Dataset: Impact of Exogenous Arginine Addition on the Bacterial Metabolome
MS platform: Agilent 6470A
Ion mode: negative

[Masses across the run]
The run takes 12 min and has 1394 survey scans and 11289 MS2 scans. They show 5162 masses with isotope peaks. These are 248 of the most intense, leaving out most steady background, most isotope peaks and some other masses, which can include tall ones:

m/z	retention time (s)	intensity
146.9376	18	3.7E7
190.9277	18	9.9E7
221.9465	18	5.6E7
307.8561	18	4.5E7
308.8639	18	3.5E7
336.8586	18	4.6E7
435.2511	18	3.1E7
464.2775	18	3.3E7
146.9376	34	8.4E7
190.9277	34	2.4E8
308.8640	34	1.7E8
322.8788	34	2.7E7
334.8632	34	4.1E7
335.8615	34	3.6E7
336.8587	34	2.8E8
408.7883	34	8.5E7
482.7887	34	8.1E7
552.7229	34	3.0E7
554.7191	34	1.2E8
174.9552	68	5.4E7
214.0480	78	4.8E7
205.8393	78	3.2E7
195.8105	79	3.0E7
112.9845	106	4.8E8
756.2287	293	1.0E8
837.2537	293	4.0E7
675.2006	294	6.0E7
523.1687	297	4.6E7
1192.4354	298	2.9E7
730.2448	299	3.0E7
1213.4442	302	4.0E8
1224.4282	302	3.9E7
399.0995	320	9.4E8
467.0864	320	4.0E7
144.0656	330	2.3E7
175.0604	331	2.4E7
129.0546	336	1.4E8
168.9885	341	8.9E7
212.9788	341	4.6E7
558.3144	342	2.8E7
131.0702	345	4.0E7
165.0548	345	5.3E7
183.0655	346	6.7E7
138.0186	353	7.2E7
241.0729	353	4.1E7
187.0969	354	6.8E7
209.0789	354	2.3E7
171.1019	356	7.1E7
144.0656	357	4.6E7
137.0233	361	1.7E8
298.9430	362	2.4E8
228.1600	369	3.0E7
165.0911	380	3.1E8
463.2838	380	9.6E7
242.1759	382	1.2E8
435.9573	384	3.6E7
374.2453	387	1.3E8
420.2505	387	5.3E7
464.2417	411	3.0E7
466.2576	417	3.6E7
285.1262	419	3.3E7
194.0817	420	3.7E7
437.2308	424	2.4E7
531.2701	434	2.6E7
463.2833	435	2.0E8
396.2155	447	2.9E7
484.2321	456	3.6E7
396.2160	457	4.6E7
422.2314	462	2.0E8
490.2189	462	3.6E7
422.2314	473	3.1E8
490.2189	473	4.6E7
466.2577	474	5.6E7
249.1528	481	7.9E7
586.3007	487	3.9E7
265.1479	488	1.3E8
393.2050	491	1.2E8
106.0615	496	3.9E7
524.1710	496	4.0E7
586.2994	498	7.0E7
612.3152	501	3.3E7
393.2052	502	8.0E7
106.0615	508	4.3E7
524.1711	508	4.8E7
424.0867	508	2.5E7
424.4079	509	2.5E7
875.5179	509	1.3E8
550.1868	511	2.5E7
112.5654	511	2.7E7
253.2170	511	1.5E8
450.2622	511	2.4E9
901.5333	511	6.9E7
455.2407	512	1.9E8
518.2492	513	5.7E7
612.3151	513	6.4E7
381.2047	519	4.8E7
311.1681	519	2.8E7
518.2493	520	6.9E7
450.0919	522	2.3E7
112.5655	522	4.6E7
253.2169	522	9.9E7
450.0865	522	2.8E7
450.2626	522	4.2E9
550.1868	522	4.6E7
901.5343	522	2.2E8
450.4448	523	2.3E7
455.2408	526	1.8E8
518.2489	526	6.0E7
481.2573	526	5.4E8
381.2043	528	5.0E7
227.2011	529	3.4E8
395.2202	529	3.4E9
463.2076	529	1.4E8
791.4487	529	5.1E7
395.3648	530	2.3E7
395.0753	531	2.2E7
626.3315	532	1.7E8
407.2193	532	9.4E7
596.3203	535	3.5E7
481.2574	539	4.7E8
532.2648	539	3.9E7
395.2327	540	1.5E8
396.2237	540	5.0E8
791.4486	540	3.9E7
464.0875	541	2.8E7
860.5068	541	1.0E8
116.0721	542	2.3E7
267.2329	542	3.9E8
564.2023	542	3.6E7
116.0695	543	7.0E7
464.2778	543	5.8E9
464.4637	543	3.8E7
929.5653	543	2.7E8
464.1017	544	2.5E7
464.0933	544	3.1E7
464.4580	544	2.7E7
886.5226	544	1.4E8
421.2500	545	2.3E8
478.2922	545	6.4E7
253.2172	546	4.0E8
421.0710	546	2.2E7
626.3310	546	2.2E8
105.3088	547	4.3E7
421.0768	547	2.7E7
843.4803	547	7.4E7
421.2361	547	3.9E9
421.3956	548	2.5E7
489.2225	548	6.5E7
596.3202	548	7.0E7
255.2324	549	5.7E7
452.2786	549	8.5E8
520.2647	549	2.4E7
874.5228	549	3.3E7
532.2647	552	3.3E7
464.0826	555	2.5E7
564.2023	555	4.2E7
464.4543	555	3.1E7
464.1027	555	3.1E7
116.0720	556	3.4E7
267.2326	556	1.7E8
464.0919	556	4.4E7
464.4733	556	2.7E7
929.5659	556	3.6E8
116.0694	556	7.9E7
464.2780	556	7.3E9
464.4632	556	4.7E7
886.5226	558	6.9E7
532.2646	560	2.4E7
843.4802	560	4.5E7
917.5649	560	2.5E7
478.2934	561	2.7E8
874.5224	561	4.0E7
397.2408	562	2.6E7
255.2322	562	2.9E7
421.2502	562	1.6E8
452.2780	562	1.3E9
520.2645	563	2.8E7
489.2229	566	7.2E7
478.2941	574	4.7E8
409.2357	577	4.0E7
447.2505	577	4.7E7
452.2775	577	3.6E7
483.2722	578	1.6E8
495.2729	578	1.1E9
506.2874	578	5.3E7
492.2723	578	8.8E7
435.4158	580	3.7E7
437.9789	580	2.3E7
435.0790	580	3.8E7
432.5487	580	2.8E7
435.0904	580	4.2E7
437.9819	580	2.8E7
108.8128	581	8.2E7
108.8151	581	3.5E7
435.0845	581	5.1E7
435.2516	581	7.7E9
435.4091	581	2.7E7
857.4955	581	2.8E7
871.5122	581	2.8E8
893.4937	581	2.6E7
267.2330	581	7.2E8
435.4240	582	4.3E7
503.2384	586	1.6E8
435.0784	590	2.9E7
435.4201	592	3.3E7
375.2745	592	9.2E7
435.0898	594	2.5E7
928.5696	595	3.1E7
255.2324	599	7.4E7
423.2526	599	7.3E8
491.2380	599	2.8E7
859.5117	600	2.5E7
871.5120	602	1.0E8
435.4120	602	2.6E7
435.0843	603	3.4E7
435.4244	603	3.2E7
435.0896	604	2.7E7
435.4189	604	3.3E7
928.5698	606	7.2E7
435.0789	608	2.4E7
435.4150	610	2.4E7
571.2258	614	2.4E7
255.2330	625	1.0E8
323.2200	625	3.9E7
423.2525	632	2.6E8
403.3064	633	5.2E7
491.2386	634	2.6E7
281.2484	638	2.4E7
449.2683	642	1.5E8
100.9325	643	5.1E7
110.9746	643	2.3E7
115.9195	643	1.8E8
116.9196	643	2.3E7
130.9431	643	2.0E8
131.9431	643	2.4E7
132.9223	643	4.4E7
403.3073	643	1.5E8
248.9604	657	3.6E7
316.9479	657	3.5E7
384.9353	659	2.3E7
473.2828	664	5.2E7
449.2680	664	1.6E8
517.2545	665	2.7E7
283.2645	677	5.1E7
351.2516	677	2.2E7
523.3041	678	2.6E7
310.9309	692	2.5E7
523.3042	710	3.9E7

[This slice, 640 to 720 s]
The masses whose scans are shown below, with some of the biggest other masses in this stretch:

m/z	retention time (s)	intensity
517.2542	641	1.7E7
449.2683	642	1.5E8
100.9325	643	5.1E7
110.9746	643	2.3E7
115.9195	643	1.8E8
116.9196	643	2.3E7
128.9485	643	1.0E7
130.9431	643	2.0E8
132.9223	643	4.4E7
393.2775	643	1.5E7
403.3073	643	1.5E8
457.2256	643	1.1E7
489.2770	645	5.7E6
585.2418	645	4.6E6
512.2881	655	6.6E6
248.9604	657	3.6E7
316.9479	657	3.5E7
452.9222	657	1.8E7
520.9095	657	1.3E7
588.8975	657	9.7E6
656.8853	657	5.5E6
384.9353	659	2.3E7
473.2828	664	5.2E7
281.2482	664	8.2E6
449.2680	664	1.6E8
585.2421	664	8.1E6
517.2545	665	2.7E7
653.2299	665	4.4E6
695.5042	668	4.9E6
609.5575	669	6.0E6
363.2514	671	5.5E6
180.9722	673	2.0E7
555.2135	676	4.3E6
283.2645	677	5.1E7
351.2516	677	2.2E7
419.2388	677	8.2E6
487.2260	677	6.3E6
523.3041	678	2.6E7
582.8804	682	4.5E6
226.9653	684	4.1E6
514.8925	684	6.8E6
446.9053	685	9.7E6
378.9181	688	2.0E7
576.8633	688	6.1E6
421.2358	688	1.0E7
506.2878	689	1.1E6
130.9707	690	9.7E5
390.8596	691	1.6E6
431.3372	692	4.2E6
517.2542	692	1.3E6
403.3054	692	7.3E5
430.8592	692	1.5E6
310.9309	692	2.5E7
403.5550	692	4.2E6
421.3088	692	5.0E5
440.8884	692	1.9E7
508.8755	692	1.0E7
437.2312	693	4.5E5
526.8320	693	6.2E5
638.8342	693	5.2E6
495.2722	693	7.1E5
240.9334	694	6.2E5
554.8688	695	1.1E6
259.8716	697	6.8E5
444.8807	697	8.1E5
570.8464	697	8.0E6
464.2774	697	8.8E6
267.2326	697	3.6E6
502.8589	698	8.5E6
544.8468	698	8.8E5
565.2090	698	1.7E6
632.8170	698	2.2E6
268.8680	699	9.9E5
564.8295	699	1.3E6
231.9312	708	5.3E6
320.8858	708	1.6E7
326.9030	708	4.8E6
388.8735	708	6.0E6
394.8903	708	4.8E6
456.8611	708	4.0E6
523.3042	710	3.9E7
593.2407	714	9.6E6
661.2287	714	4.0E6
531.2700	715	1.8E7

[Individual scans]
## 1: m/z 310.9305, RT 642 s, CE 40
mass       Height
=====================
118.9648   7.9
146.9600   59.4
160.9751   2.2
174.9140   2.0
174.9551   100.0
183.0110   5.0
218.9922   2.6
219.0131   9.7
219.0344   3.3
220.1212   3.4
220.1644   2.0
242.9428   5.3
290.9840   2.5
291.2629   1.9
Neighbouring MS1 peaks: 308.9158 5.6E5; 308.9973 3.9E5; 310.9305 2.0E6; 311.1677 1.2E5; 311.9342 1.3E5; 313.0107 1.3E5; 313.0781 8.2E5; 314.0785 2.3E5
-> Likely inorganic or metal-containing ion. Estimated probability 0.80.

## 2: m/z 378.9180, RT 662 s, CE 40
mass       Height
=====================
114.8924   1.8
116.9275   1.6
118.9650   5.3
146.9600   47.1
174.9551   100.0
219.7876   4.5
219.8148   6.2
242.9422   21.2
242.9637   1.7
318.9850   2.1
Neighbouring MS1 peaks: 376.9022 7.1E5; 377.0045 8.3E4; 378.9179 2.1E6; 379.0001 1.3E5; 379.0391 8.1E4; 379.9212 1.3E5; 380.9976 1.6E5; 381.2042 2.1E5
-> Likely inorganic or metal-containing ion. Estimated probability 0.80.

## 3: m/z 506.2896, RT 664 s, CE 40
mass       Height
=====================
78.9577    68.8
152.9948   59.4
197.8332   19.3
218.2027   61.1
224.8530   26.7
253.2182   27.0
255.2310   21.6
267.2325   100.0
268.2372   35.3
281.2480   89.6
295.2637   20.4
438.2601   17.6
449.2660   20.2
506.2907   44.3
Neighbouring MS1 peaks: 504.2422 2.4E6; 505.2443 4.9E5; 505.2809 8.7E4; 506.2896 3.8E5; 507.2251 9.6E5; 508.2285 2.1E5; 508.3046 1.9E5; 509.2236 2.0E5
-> Likely formula C24H46NO8P ([M-H]-, ion C24H45NO8P-). Estimated probability 0.80. Class: Glycerophospholipids.
Possible structures for C24H46NO8P [M-H]- (probability):
CCCCCCCC=CCCCCCCCC(=O)OCC(O)COP(=O)(O)OCCNC(C)=O (0.13)
CCCCCCCC=CCCCCCCCC(=O)NCCOP(=O)(O)OCC(O)COC(C)=O (0.05)
other (0.82)
Fragment ions:
78.9577: O3P-
152.9948: C3H6O5P-
255.2310: C16H31O2-
267.2325: C17H31O2-
281.2480: C18H33O2-
295.2637: C19H35O2-
438.2601: C20H41NO7P- (loss of C4H4O)
449.2660: C22H42O7P- (loss of C2H3NO)
506.2907: precursor

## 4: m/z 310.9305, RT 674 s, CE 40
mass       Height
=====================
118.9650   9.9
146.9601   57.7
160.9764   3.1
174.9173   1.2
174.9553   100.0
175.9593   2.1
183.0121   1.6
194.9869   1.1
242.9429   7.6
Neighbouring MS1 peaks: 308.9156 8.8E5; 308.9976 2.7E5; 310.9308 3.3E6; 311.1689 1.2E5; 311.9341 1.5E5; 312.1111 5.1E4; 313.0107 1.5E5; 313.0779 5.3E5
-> Likely inorganic or metal-containing ion. Estimated probability 0.80.

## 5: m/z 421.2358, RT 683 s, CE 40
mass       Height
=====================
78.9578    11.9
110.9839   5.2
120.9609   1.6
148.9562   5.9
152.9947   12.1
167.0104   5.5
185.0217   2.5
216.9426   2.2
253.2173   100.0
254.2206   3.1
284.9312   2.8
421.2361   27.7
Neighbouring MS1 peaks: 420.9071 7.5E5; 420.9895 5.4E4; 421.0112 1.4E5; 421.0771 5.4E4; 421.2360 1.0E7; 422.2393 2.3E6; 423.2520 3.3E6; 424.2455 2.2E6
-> Likely formula C20H39O7P ([M-H]-, ion C20H38O7P-). Estimated probability 0.97.
Possible structures for C20H39O7P [M-H]- (probability):
CCCCCCC=CCCCCCCCC(=O)OCC(O)COP(=O)(O)OC (in silico) (0.17)
CCCCCCC=CCCCCCCCC(=O)OC(CO)COP(=O)(O)OC (in silico) (0.04)
other (0.79)
Fragment ions:
78.9578: O3P-
110.9839: CH4O4P-
152.9947: C3H6O5P-
167.0104: C4H8O5P-
253.2173: C16H29O2- (loss of C4H9O5P)
421.2361: precursor

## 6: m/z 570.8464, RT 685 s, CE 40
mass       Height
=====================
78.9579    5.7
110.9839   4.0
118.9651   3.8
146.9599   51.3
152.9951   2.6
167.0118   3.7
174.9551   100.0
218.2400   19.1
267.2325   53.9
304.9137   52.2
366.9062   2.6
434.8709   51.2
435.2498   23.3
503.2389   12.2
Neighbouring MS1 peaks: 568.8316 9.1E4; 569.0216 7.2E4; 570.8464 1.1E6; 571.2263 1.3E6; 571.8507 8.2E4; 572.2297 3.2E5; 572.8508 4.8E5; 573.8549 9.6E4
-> Likely inorganic or metal-containing ion. Estimated probability 0.80. The spectrum may be mixed.

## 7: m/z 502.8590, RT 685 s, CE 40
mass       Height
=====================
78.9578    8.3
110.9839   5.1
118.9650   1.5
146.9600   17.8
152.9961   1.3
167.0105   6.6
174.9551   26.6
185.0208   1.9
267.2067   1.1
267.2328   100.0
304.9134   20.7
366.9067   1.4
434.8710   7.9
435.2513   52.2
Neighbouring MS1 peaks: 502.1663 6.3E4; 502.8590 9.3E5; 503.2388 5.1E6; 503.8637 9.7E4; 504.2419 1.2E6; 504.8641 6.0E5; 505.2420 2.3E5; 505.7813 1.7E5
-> Likely inorganic or metal-containing ion. A better scan would help confirm this. Estimated probability 0.78. The spectrum may be mixed.

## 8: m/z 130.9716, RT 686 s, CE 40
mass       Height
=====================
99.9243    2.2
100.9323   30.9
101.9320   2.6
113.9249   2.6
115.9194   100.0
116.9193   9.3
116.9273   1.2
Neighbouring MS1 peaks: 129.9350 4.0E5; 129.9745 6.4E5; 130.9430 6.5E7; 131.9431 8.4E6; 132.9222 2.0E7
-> Likely inorganic or metal-containing ion. Estimated probability 0.80. The spectrum may be mixed.

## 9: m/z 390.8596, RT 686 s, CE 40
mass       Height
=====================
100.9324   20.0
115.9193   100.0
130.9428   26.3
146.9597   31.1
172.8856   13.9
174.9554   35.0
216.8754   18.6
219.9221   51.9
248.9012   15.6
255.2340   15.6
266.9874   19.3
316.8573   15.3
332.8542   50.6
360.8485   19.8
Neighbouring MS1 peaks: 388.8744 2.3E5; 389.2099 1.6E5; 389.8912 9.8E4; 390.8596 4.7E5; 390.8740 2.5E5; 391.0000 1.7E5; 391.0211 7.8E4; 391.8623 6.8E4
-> Likely inorganic or metal-containing ion. Estimated probability 0.80. The spectrum may be mixed.

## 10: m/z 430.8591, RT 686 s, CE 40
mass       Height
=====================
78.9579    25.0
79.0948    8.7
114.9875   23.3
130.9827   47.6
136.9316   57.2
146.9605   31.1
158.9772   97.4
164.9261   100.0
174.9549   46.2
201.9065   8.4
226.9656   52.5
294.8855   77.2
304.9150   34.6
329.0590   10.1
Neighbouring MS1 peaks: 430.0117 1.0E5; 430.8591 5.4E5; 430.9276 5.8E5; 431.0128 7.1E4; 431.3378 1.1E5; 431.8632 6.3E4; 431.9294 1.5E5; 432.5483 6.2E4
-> Likely inorganic or metal-containing ion. Estimated probability 0.80. The spectrum may be mixed.

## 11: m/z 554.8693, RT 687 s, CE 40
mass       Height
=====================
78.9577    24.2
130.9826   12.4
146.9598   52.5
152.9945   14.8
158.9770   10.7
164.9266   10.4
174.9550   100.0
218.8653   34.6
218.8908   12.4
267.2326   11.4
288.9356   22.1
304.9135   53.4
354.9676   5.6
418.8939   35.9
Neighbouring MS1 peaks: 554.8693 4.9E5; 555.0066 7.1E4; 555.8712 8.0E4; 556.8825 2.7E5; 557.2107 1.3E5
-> Likely inorganic or metal-containing ion. Estimated probability 0.80.

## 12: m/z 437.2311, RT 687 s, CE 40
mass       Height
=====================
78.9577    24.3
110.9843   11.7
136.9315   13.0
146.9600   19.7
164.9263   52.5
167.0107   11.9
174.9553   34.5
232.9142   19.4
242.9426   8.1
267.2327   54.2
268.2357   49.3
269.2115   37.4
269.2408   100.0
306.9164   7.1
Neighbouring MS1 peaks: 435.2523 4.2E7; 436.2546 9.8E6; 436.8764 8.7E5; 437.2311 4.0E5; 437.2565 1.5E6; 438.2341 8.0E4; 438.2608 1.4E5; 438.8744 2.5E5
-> Best ion formula, uncertain: C20H38O8P-. Another ion of the same compound would help confirm this. The spectrum may be mixed.

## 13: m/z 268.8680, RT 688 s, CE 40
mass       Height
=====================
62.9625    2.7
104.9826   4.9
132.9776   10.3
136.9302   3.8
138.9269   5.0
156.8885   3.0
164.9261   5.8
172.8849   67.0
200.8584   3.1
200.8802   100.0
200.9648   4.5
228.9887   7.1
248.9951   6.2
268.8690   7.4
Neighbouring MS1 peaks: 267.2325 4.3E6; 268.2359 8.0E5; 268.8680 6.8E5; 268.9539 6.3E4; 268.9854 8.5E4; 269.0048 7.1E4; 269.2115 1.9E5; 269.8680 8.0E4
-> Likely inorganic or metal-containing ion. Estimated probability 0.80. The spectrum may be mixed.

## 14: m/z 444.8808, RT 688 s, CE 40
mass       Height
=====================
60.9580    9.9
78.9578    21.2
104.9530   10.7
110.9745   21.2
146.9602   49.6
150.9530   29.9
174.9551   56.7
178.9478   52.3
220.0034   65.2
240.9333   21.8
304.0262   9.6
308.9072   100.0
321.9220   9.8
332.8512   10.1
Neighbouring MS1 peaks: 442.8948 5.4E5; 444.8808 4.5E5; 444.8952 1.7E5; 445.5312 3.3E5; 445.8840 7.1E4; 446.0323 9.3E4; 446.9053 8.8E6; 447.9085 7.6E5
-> Likely inorganic or metal-containing ion. Estimated probability 0.80. The spectrum may be mixed.

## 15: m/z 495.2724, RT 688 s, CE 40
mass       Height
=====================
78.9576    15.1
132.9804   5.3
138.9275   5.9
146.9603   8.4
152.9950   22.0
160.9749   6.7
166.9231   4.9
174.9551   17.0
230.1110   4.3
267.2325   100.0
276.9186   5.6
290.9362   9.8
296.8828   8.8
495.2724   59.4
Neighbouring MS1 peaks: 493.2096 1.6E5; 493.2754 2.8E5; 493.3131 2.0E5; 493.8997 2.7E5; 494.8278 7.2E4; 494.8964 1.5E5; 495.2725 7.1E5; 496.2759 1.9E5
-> The ion is C23H44O9P-. Estimated probability 0.99.
Fragment ions:
78.9576: O3P-
152.9950: C3H6O5P-
267.2325: C17H31O2-
495.2724: precursor

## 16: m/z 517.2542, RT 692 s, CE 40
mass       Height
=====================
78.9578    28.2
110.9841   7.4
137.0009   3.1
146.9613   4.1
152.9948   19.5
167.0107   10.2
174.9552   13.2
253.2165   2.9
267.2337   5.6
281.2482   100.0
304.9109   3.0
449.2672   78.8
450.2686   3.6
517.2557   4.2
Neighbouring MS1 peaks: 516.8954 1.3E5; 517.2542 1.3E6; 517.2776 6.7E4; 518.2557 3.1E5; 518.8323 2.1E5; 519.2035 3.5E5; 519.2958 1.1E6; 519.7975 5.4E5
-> Tentatively the lipid LPG 17:1 (C23H45O9P, [M+Na-2H]-). Another ion of the same compound would help confirm this. Estimated probability 0.67.
Fragment ions:
78.9578: O3P-
281.2482: C18H33O2-
449.2672: C22H42O7P- (loss of CHNaO2)
517.2557: precursor

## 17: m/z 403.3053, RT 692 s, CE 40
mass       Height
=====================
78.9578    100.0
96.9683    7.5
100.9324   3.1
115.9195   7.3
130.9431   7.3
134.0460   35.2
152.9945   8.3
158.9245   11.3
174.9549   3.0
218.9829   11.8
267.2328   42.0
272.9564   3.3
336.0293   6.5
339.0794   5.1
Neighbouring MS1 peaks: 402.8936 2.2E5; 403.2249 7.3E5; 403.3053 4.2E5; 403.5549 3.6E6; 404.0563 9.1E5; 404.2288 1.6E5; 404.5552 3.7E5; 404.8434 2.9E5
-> Best ion formula, uncertain: C22H43O6-. A better scan would help confirm this. Much of the strong signal is not assigned to this ion. The spectrum may be mixed.

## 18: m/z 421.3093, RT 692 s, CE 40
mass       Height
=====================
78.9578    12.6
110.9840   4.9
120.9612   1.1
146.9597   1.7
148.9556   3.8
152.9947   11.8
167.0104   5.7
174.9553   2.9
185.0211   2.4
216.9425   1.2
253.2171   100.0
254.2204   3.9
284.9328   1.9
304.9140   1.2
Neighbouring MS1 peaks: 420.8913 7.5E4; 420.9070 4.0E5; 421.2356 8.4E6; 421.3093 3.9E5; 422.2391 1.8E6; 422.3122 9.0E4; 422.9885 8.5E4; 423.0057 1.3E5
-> Tentative formulas, best first: C22H46O5P- 0.13. The spectrum may be mixed.

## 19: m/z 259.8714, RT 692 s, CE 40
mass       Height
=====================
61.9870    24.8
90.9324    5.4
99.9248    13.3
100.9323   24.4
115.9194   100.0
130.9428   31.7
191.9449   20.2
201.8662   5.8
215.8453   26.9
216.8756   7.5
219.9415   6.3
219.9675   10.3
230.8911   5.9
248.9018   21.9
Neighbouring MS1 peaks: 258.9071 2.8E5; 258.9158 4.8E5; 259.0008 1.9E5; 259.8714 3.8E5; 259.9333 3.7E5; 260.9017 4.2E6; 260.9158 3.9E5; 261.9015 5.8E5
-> Likely inorganic or metal-containing ion. Estimated probability 0.80.

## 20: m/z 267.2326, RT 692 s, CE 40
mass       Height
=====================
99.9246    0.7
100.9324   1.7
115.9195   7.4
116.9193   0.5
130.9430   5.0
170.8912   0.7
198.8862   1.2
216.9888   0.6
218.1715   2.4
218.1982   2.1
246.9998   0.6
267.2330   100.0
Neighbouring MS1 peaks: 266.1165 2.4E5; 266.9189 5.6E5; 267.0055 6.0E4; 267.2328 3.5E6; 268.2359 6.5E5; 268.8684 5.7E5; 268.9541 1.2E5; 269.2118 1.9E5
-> The ion is C17H31O2-. Possibly formed in the source.

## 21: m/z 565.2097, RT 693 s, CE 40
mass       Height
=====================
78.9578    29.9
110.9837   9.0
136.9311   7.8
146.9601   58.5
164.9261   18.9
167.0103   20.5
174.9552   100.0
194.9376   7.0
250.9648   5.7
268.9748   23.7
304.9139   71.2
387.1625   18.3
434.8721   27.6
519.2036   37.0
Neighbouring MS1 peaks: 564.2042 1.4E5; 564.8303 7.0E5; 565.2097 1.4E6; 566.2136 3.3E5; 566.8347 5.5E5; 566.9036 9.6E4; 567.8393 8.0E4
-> Tentative formulas, best first: C18H38N4O14P- 0.24. Losses from the precursor: CH2O2 to 519.2036.

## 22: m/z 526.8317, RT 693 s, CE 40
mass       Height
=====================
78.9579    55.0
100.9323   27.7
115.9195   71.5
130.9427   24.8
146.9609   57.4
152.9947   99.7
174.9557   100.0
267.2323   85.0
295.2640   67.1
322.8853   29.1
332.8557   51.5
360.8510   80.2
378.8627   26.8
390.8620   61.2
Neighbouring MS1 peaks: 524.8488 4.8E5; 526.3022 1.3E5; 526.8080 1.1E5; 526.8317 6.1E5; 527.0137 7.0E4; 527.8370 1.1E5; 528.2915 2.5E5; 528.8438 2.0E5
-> Likely inorganic or metal-containing ion. Estimated probability 0.80.

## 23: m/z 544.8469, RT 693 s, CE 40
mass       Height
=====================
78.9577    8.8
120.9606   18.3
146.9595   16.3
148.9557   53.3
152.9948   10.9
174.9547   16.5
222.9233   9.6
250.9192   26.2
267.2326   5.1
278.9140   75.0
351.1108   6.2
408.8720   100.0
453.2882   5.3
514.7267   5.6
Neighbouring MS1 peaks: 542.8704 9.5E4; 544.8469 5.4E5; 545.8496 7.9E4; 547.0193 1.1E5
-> Likely inorganic or metal-containing ion. Estimated probability 0.80.

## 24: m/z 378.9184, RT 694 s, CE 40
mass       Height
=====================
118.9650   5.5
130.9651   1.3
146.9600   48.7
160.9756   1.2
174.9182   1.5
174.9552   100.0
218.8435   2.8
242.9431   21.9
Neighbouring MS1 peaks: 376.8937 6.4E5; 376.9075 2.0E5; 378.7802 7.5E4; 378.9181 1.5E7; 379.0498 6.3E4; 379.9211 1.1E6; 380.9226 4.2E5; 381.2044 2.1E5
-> Likely inorganic or metal-containing ion. Estimated probability 0.80.

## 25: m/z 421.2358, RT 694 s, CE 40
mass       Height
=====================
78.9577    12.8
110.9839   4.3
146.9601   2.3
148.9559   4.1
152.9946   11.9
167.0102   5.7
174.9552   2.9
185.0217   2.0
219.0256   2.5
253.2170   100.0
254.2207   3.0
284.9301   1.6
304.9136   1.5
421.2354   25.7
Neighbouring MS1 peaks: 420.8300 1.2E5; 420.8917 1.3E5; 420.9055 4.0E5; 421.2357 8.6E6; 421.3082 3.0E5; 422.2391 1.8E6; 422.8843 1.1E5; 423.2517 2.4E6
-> Likely formula C20H39O7P ([M-H]-, ion C20H38O7P-). Estimated probability 0.97.
Possible structures for C20H39O7P [M-H]- (probability):
CCCCCCC=CCCCCCCCC(=O)OCC(O)COP(=O)(O)OC (in silico) (0.17)
CCCCCCC=CCCCCCCCC(=O)OC(CO)COP(=O)(O)OC (in silico) (0.04)
other (0.79)
Fragment ions:
78.9577: O3P-
110.9839: CH4O4P-
152.9946: C3H6O5P-
167.0102: C4H8O5P-
253.2170: C16H29O2- (loss of C4H9O5P)
421.2354: precursor

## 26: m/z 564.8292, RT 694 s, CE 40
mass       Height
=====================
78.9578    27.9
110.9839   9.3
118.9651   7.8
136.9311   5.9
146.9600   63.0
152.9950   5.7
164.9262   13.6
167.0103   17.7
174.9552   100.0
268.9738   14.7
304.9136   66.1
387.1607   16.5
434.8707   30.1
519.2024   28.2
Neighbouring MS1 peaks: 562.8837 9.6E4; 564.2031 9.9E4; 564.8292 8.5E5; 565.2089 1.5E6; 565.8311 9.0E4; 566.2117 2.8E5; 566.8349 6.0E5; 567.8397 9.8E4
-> Likely inorganic or metal-containing ion. Estimated probability 0.80. The spectrum may be mixed.

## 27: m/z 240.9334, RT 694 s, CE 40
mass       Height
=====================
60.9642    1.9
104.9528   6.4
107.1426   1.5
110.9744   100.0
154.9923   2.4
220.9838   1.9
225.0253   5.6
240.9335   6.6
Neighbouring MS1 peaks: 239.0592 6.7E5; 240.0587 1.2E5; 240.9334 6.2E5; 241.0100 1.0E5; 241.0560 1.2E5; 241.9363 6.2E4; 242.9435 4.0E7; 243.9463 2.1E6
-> Likely inorganic or metal-containing ion. Estimated probability 0.80.

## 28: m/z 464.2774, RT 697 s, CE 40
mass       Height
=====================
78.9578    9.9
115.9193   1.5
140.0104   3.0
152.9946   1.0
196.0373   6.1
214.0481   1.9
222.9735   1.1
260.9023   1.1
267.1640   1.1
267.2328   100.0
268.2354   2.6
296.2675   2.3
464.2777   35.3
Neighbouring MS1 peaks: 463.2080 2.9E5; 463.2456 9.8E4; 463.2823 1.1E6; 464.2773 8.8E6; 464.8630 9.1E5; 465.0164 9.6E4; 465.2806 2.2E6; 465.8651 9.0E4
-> Fragments are those of a lysophosphatidylethanolamine. Mass fits LPE 17:1, C22H44NO7P, as [M-H]-.
Fragment ions:
78.9578: O3P-
196.0373: C5H11NO5P-
267.2328: C17H31O2- (loss of C5H12NO5P)
464.2777: precursor

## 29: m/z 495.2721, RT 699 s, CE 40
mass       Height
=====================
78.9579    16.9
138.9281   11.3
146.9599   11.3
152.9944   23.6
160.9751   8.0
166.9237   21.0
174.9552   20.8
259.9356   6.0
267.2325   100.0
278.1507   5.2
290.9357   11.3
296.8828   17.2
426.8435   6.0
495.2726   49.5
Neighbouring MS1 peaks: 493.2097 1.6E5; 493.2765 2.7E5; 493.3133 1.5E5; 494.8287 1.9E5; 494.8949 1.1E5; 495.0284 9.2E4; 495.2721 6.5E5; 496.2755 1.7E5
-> The ion is C23H44O9P-. Estimated probability 0.99.
Fragment ions:
78.9579: O3P-
152.9944: C3H6O5P-
267.2325: C17H31O2-
495.2726: precursor

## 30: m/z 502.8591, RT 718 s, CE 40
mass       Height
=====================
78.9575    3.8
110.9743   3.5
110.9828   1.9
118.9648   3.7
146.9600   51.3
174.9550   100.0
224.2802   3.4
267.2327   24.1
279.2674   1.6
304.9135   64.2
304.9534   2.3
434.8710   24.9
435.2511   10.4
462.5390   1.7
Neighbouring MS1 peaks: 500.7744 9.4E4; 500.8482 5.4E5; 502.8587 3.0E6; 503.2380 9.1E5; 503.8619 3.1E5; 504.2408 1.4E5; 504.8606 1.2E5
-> Likely inorganic or metal-containing ion. Estimated probability 0.80.

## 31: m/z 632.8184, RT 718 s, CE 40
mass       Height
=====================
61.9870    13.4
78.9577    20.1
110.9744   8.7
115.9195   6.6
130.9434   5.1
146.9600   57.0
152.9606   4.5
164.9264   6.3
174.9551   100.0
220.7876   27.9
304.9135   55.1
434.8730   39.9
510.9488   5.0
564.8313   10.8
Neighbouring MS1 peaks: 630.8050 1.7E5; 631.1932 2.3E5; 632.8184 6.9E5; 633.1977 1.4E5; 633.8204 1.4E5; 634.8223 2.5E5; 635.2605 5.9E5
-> Likely inorganic or metal-containing ion. Estimated probability 0.80.

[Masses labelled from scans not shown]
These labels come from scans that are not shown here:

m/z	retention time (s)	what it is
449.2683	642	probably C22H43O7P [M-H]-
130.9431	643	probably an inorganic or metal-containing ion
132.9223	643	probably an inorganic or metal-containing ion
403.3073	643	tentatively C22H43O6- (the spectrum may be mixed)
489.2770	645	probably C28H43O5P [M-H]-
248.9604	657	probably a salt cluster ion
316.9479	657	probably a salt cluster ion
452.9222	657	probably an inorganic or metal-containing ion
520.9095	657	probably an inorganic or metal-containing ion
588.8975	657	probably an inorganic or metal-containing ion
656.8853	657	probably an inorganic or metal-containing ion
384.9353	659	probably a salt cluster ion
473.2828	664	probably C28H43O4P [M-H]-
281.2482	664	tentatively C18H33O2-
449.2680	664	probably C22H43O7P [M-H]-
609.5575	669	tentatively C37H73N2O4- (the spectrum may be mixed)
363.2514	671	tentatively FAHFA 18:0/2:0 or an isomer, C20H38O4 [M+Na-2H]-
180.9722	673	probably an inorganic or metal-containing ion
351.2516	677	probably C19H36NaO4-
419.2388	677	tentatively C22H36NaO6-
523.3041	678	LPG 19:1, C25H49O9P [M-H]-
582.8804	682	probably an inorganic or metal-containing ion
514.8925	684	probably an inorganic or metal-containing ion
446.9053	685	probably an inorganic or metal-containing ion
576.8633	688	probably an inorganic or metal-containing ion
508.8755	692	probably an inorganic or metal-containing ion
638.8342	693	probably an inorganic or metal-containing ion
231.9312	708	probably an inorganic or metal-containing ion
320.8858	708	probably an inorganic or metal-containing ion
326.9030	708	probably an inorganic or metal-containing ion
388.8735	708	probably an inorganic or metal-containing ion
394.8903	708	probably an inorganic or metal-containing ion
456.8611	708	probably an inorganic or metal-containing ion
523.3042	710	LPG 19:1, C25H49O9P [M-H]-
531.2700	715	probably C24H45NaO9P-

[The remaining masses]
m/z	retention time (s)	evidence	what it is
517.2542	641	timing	probably [M-H+HCOONa]- of the molecule that gives 449.2683 (C22H43O7P)
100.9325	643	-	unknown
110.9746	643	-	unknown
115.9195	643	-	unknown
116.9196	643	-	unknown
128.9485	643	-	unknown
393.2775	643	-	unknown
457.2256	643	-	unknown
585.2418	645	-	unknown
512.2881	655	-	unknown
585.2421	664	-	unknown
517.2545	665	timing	probably [M-H+HCOONa]- of the molecule that gives 449.2680 (C22H43O7P)
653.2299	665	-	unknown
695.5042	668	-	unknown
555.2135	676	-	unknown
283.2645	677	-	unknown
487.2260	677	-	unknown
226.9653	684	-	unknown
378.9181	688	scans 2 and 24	probably an inorganic or metal-containing ion
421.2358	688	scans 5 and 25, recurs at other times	probably C20H39O7P [M-H]- (perhaps background, or a peak's tail)
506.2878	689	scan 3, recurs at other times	probably C24H46NO8P [M-H]- (perhaps background, or a peak's tail)
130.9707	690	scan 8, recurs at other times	probably an inorganic or metal-containing ion (perhaps background, or a peak's tail)
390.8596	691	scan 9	probably an inorganic or metal-containing ion
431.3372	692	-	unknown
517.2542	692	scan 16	tentatively LPG 17:1, C23H45O9P [M+Na-2H]-
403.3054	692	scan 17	tentatively C22H43O6- (the spectrum may be mixed)
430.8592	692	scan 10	probably an inorganic or metal-containing ion
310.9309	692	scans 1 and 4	probably an inorganic or metal-containing ion
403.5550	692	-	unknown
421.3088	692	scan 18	unknown
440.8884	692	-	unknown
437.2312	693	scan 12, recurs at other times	tentatively C20H38O8P- (the spectrum may be mixed) (perhaps background, or a peak's tail)
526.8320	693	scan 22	probably an inorganic or metal-containing ion
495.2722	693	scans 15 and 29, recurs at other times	C23H44O9P- (perhaps background, or a peak's tail)
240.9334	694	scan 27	probably an inorganic or metal-containing ion
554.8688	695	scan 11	probably an inorganic or metal-containing ion
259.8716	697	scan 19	probably an inorganic or metal-containing ion
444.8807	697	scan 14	probably an inorganic or metal-containing ion
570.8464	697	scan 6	probably an inorganic or metal-containing ion
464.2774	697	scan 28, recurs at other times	LPE 17:1, C22H44NO7P [M-H]- (perhaps background, or a peak's tail)
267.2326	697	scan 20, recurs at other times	probably C17H31O2- (perhaps background, or a peak's tail)
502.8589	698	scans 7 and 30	probably an inorganic or metal-containing ion
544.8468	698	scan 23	probably an inorganic or metal-containing ion
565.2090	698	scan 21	unknown
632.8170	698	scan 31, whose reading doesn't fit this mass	unknown
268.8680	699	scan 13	probably an inorganic or metal-containing ion
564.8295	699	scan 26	probably an inorganic or metal-containing ion
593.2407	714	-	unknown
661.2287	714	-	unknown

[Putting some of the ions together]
- At 642 s, 2 masses probably come from one molecule, C22H43O7P: 449.2683 [M-H]- and 517.2542 [M-H+HCOONa]-.
- At 664 s, 2 masses probably come from one molecule, C22H43O7P: 449.2680 [M-H]- and 517.2545 [M-H+HCOONa]-.